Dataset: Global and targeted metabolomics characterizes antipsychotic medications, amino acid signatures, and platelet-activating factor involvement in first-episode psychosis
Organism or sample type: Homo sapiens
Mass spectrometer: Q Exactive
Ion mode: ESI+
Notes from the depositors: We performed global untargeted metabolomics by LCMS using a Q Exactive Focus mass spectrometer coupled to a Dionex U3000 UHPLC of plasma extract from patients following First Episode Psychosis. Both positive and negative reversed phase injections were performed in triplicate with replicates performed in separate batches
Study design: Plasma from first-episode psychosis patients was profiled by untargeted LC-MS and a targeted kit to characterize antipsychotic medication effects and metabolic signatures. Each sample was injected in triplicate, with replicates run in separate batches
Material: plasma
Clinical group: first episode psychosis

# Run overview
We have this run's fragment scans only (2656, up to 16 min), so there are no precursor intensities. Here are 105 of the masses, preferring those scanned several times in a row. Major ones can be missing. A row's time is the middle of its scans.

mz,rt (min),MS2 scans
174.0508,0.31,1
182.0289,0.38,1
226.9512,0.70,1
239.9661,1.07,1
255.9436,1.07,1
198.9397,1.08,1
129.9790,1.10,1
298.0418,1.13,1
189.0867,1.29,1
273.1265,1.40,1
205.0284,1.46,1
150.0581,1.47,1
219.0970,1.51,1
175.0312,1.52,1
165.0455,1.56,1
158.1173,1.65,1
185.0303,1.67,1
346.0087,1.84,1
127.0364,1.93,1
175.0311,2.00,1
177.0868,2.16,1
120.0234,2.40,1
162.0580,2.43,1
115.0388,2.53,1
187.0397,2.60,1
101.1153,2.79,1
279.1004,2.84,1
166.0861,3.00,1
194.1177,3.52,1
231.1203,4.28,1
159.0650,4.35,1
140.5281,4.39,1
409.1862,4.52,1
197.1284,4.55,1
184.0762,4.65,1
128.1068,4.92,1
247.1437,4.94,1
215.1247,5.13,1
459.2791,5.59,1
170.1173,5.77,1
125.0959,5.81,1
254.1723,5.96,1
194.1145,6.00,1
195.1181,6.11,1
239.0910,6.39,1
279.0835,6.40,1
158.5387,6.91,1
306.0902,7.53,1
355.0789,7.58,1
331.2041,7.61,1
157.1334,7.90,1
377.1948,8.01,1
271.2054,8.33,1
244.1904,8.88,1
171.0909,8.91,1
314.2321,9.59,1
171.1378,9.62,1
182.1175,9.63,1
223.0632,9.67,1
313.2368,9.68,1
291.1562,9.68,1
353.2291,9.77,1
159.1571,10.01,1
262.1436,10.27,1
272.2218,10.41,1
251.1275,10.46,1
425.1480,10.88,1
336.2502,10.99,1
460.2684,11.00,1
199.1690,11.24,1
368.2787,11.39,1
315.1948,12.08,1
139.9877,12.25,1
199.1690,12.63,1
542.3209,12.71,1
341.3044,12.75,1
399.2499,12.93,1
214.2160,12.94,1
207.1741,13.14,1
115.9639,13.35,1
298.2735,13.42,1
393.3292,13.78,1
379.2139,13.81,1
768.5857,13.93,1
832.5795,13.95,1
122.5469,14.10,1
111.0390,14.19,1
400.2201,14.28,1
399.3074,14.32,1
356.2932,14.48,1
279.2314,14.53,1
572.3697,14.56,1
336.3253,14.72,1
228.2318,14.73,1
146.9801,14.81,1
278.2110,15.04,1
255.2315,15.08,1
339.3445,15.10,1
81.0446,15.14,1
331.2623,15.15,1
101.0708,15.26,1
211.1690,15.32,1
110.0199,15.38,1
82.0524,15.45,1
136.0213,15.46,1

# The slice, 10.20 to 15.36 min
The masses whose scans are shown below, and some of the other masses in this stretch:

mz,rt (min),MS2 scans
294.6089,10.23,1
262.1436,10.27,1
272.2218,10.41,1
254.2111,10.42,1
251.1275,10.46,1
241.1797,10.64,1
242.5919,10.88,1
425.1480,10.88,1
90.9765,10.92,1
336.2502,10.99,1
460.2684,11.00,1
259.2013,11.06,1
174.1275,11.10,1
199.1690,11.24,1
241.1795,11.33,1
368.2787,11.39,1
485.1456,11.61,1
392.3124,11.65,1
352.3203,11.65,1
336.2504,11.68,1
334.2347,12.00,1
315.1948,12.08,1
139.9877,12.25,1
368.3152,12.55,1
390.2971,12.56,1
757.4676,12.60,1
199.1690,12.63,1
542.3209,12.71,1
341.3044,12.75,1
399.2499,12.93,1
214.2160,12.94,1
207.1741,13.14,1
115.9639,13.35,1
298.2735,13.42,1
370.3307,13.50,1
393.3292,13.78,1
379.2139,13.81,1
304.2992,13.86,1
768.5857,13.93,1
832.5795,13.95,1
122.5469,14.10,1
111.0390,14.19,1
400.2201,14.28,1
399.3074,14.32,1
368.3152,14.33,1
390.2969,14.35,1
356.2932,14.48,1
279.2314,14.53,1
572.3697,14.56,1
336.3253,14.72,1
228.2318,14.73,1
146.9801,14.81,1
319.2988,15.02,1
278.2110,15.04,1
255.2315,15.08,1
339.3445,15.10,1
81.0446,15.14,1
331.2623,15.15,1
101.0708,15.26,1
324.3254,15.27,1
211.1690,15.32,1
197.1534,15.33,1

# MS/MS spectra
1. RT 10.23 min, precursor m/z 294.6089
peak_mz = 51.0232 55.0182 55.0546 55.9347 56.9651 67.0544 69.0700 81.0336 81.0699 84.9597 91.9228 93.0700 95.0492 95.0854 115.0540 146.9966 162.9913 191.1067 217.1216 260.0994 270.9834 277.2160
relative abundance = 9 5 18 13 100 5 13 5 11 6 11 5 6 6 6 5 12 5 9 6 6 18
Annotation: By mass alone: 81.0699 C6H9+, 69.0700 C5H9+, 67.0544 C5H7+, 55.0546 C4H7+, 55.0182 C3H3O+, 51.0232 C4H3+.

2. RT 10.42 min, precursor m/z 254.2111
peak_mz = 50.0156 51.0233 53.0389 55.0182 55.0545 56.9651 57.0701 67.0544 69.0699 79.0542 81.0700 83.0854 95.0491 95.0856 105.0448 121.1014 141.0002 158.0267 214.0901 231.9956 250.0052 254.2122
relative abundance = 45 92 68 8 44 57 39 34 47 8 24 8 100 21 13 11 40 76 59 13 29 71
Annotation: Ion formula C15H28NO2+; adduct and structure open. Another ion of the same compound would help confirm this. (p = 0.96).
Fragment ions:
50.0156 = C4H2+•
51.0233 = C4H3+
53.0389 = C4H5+
55.0182 = C3H3O+
55.0545 = C4H7+
57.0701 = C4H9+
67.0544 = C5H7+
69.0699 = C5H9+
79.0542 = C6H7+
81.0700 = C6H9+
83.0854 = C6H11+
95.0491 = C6H7O+
95.0856 = C7H11+
121.1014 = C9H13+
254.2122 = precursor

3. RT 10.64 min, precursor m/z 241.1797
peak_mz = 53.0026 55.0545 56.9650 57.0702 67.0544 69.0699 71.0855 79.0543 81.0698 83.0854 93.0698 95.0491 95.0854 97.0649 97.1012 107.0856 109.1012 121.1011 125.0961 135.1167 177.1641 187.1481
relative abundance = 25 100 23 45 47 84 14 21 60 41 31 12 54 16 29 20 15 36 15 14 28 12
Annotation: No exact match. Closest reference: FA 13:1;O2 ([M+H-H2O]+ 227.1642), shifted by +14.0157 (+CH2). That gives C14H25O3+. Probably one more CH2 (methylated form or homolog); the site is not known. Treat the relationship as a lead only.
Fragment ions:
53.0026 = C3HO+
55.0545 = C4H7+
57.0702 = C4H9+
67.0544 = C5H7+
69.0699 = C5H9+
71.0855 = C5H11+
79.0543 = C6H7+
81.0698 = C6H9+
83.0854 = C6H11+
93.0698 = C7H9+
95.0854 = C7H11+
97.0649 = C6H9O+
97.1012 = C7H13+
107.0856 = C8H11+
109.1012 = C8H13+
121.1011 = C9H13+
125.0961 = C8H13O+
135.1167 = C10H15+
177.1641 = C13H21+ (loss of CH2O2 + H2O)

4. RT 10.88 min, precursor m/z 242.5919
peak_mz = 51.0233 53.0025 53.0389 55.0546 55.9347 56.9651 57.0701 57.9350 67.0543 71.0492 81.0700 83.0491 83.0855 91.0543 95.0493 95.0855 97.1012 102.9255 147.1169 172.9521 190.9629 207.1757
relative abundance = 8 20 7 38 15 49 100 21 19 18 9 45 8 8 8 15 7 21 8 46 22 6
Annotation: Not annotated.

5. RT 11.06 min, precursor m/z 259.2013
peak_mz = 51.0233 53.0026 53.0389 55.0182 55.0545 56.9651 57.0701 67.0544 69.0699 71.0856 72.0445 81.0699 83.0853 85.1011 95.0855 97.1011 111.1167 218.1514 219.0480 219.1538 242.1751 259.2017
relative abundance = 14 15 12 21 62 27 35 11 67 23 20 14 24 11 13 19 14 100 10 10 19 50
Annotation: Ion formula probably C13H27N2O3+. (p = 0.54).
Fragment ions:
51.0233 = C4H3+
53.0026 = C3HO+
53.0389 = C4H5+
55.0182 = C3H3O+
55.0545 = C4H7+
57.0701 = C4H9+
67.0544 = C5H7+
69.0699 = C5H9+
71.0856 = C5H11+
72.0445 = C3H6NO+
81.0699 = C6H9+
83.0853 = C6H11+
85.1011 = C6H13+
95.0855 = C7H11+
97.1011 = C7H13+
111.1167 = C8H15+
242.1751 = C13H24NO3+ (loss of NH3)
259.2017 = precursor

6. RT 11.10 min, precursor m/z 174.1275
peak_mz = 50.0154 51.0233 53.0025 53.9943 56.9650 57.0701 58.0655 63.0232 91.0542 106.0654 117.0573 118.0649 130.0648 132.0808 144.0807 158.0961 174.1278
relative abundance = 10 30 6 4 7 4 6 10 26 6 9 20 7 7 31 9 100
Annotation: Likely formula C12H15N ([M+H]+, ion C12H16N+). (p = 0.70).
Fragment ions:
50.0154 = C4H2+•
51.0233 = C4H3+
57.0701 = C4H9+
58.0655 = C3H8N+
63.0232 = C5H3+
91.0542 = C7H7+ (loss of C5H9N)
106.0654 = C7H8N+ (loss of C5H8)
117.0573 = C8H7N+•
118.0649 = C8H8N+ (loss of C4H8)
130.0648 = C9H8N+ (loss of C3H8)
132.0808 = C9H10N+ (loss of C3H6)
144.0807 = C10H10N+ (loss of C2H6)
158.0961 = C11H12N+ (loss of CH4)
174.1278 = precursor
Candidates for C12H15N [M+H]+, with the chance of each:
22% 2,2,4-Trimethyl-1,2-dihydroquinoline, CC1=CC(C)(C)Nc2ccccc21
78% not listed

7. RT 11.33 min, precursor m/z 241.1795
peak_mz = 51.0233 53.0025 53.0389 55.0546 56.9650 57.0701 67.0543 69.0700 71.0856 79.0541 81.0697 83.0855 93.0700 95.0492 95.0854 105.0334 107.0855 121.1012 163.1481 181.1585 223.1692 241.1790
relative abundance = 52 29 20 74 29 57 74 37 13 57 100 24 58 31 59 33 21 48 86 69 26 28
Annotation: Ion formula C14H25O3+; adduct and structure open. (p = 0.99).
Fragment ions:
51.0233 = C4H3+
53.0025 = C3HO+
53.0389 = C4H5+
55.0546 = C4H7+
57.0701 = C4H9+
67.0543 = C5H7+
69.0700 = C5H9+
71.0856 = C5H11+
79.0541 = C6H7+
81.0697 = C6H9+
83.0855 = C6H11+
93.0700 = C7H9+
95.0492 = C6H7O+
95.0854 = C7H11+
105.0334 = C7H5O+
107.0855 = C8H11+
121.1012 = C9H13+
163.1481 = C12H19+ (loss of C2H6O3)
181.1585 = C12H21O+ (loss of C2H4O2)
223.1692 = C14H23O2+ (loss of H2O)
241.1790 = precursor

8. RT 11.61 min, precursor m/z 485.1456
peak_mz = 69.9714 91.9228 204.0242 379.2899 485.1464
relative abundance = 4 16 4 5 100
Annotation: Ion formula probably C20H32NaO8P2+. Another ion of the same compound would help confirm this.

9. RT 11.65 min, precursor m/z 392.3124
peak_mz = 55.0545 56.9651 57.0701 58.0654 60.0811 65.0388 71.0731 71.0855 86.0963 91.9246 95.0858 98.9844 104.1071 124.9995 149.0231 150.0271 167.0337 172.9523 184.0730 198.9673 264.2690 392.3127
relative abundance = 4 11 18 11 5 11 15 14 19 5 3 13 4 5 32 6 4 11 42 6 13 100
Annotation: By mass alone: 104.1071 C5H14NO+, 95.0858 C7H11+, 86.0963 C5H12N+, 71.0855 C5H11+, 65.0388 C5H5+, 60.0811 C3H10N+, 58.0654 C3H8N+, 57.0701 C4H9+, 55.0545 C4H7+.

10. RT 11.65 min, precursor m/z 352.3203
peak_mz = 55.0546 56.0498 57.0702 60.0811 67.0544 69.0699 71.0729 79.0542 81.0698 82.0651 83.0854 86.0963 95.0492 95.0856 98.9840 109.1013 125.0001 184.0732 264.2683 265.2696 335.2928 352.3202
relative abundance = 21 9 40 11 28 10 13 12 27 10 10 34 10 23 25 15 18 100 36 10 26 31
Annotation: By mass alone: 109.1013 C8H13+, 95.0856 C7H11+, 95.0492 C6H7O+, 86.0963 C5H12N+, 83.0854 C6H11+, 82.0651 C5H8N+, 81.0698 C6H9+, 79.0542 C6H7+, 69.0699 C5H9+, 67.0544 C5H7+, 60.0811 C3H10N+, 57.0702 C4H9+, 56.0498 C3H6N+, 55.0546 C4H7+.

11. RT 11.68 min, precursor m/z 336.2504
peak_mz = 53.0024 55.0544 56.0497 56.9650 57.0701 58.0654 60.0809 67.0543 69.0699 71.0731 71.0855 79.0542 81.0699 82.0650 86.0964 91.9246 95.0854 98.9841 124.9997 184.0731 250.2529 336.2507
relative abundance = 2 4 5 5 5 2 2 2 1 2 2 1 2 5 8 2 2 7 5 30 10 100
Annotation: By mass alone: 95.0854 C7H11+, 86.0964 C5H12N+, 82.0650 C5H8N+, 81.0699 C6H9+, 71.0855 C5H11+, 67.0543 C5H7+, 60.0809 C3H10N+, 58.0654 C3H8N+, 57.0701 C4H9+, 56.0497 C3H6N+, 55.0544 C4H7+.

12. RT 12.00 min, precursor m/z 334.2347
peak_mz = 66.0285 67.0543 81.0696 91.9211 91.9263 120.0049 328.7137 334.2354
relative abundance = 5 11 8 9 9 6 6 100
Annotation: Tentatively the lipid Cer 18:2;O2 (C18H33NO3, [M+Na]+).

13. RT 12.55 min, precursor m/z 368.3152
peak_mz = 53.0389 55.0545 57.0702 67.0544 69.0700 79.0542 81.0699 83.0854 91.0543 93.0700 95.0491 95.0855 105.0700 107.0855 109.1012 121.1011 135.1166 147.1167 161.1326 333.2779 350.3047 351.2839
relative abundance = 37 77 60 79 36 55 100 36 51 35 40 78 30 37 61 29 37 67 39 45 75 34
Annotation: Ion formula C22H42NO3+; adduct and structure open. (p = 0.99).
Fragment ions:
53.0389 = C4H5+
55.0545 = C4H7+
57.0702 = C4H9+
67.0544 = C5H7+
69.0700 = C5H9+
79.0542 = C6H7+
81.0699 = C6H9+
83.0854 = C6H11+
91.0543 = C7H7+
93.0700 = C7H9+
95.0491 = C6H7O+
95.0855 = C7H11+
105.0700 = C8H9+
107.0855 = C8H11+
109.1012 = C8H13+
121.1011 = C9H13+
135.1166 = C10H15+
147.1167 = C11H15+
161.1326 = C12H17+
333.2779 = C22H37O2+ (loss of H2O + NH3)
350.3047 = C22H40NO2+ (loss of H2O)

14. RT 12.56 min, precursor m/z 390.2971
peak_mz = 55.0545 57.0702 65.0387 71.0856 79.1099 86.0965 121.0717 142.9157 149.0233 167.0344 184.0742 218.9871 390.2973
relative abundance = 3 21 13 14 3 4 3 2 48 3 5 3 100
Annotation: Ion formula C22H41NNaO3+; adduct and structure open. Another ion of the same compound would help confirm this. (p = 0.97).
Fragment ions:
55.0545 = C4H7+
57.0702 = C4H9+
65.0387 = C5H5+
71.0856 = C5H11+
86.0965 = C5H12N+
390.2973 = precursor

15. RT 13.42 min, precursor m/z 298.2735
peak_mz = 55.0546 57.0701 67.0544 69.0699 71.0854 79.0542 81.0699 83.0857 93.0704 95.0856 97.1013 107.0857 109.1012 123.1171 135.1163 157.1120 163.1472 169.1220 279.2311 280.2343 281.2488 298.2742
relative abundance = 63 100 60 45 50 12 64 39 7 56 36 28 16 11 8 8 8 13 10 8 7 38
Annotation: Ion formula C18H36NO2+; adduct and structure open. (p = 1.00).
Fragment ions:
55.0546 = C4H7+
57.0701 = C4H9+
67.0544 = C5H7+
69.0699 = C5H9+
71.0854 = C5H11+
79.0542 = C6H7+
81.0699 = C6H9+
83.0857 = C6H11+
93.0704 = C7H9+
95.0856 = C7H11+
97.1013 = C7H13+
107.0857 = C8H11+
109.1012 = C8H13+
123.1171 = C9H15+
135.1163 = C10H15+
163.1472 = C12H19+
169.1220 = C10H17O2+
298.2742 = precursor

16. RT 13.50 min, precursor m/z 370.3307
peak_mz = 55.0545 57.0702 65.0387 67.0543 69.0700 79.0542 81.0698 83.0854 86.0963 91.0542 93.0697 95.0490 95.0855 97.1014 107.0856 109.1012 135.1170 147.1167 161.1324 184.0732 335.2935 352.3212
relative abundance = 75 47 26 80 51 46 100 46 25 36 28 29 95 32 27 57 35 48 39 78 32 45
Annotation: The ion is best explained as C22H44NO3+.
Fragment ions:
55.0545 = C4H7+
57.0702 = C4H9+
65.0387 = C5H5+
67.0543 = C5H7+
69.0700 = C5H9+
79.0542 = C6H7+
81.0698 = C6H9+
83.0854 = C6H11+
86.0963 = C5H12N+
91.0542 = C7H7+
93.0697 = C7H9+
95.0490 = C6H7O+
95.0855 = C7H11+
97.1014 = C7H13+
107.0856 = C8H11+
109.1012 = C8H13+
135.1170 = C10H15+
147.1167 = C11H15+
161.1324 = C12H17+
335.2935 = C22H39O2+ (loss of H2O + NH3)
352.3212 = C22H42NO2+ (loss of H2O)

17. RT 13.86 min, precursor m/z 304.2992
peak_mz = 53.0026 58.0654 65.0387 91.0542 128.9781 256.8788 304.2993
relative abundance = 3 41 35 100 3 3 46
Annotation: [M]+ of C21H38N: Benzododecinium, CCCCCCCCCCCC[N+](C)(C)Cc1ccccc1, or an isomer much like it. (p = 0.90). Class: Benzene and substituted derivatives.
Fragment ions:
58.0654 = C3H8N+
65.0387 = C5H5+
91.0542 = C7H7+
304.2993 = precursor

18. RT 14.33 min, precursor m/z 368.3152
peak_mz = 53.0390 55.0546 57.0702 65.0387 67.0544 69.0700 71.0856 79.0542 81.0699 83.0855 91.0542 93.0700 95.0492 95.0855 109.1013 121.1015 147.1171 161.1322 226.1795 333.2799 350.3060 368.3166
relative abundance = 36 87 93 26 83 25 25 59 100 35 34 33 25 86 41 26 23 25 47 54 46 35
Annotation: Ion formula C22H42NO3+; adduct and structure open. (p = 0.99).
Fragment ions:
53.0390 = C4H5+
55.0546 = C4H7+
57.0702 = C4H9+
65.0387 = C5H5+
67.0544 = C5H7+
69.0700 = C5H9+
71.0856 = C5H11+
79.0542 = C6H7+
81.0699 = C6H9+
83.0855 = C6H11+
91.0542 = C7H7+
93.0700 = C7H9+
95.0492 = C6H7O+
95.0855 = C7H11+
109.1013 = C8H13+
121.1015 = C9H13+
147.1171 = C11H15+
161.1322 = C12H17+
226.1795 = C13H24NO2+
333.2799 = C22H37O2+ (loss of H2O + NH3)
350.3060 = C22H40NO2+ (loss of H2O)
368.3166 = precursor

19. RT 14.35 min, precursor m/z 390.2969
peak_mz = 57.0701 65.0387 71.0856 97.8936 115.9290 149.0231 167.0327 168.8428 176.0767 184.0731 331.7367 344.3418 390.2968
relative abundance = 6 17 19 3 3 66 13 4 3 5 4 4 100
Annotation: Ion formula C22H41NNaO3+; adduct and structure open. Another ion of the same compound would help confirm this.

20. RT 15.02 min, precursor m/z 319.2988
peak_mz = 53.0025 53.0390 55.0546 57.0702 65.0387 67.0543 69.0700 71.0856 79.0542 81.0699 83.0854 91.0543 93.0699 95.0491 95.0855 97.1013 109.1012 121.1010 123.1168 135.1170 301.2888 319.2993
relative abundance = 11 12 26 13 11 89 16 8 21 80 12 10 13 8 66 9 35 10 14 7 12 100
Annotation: Ion formula C22H39O+; adduct and structure open. (p = 0.99).
Fragment ions:
53.0025 = C3HO+
53.0390 = C4H5+
55.0546 = C4H7+
57.0702 = C4H9+
65.0387 = C5H5+
67.0543 = C5H7+
69.0700 = C5H9+
71.0856 = C5H11+
79.0542 = C6H7+
81.0699 = C6H9+
83.0854 = C6H11+
91.0543 = C7H7+
93.0699 = C7H9+
95.0491 = C6H7O+
95.0855 = C7H11+
97.1013 = C7H13+
109.1012 = C8H13+
121.1010 = C9H13+
123.1168 = C9H15+
135.1170 = C10H15+
301.2888 = C22H37+ (loss of H2O)
319.2993 = precursor

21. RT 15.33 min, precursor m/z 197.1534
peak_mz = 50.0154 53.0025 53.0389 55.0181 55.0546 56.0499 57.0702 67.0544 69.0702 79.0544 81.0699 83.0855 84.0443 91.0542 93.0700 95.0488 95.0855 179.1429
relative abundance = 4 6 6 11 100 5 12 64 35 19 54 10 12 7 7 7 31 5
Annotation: Ion formula C12H21O2+; adduct and structure open. (p = 1.00).
Fragment ions:
53.0025 = C3HO+
53.0389 = C4H5+
55.0181 = C3H3O+
55.0546 = C4H7+
57.0702 = C4H9+
67.0544 = C5H7+
69.0702 = C5H9+
79.0544 = C6H7+
81.0699 = C6H9+
83.0855 = C6H11+
91.0542 = C7H7+
93.0700 = C7H9+
95.0488 = C6H7O+
95.0855 = C7H11+
179.1429 = C12H19O+ (loss of H2O)

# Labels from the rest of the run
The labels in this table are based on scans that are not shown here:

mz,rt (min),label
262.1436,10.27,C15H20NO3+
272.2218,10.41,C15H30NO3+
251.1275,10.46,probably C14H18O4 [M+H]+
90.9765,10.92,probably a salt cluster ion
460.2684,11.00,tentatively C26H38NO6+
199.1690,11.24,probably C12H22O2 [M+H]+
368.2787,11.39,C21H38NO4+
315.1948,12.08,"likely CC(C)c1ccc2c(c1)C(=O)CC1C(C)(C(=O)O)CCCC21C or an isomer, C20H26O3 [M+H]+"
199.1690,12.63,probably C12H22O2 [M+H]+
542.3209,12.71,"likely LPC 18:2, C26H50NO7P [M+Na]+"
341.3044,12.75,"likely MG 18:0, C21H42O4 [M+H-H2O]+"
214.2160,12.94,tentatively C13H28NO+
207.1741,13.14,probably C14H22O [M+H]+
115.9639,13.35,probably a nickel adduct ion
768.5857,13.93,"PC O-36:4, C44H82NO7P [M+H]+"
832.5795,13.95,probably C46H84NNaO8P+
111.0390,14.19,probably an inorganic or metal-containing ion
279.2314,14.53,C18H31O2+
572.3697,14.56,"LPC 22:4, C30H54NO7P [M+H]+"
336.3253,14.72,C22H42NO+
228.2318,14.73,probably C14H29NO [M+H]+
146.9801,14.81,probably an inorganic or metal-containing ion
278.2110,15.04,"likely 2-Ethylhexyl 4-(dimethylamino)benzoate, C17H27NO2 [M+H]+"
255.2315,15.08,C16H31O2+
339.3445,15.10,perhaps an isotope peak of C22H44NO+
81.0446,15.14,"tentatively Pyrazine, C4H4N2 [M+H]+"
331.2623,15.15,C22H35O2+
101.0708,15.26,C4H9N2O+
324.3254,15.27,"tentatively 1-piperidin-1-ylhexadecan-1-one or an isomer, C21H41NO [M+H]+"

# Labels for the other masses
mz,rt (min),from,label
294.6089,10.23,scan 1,unknown
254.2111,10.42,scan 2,probably C15H28NO2+
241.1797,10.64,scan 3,C14H25O3+
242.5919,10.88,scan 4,unknown
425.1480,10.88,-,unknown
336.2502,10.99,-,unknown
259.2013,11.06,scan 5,tentatively C13H27N2O3+
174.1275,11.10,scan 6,probably C12H15N [M+H]+
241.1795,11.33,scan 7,C14H25O3+
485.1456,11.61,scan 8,tentatively C20H32NaO8P2+
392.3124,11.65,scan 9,unknown
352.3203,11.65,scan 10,unknown
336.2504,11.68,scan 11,unknown
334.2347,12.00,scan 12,"tentatively Cer 18:2;O2, C18H33NO3 [M+Na]+"
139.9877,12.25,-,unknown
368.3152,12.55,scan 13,C22H42NO3+
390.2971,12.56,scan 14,probably C22H41NNaO3+
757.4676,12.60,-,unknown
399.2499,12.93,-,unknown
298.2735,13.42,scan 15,C18H36NO2+
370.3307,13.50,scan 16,C22H44NO3+
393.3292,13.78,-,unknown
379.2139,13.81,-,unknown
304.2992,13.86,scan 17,"Benzododecinium or an isomer, C21H38N [M]+, usually a lab contaminant"
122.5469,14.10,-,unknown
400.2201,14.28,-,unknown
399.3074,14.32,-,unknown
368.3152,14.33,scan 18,C22H42NO3+
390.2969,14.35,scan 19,probably C22H41NNaO3+
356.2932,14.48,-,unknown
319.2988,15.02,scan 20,C22H39O+
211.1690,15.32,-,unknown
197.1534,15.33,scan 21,C12H21O2+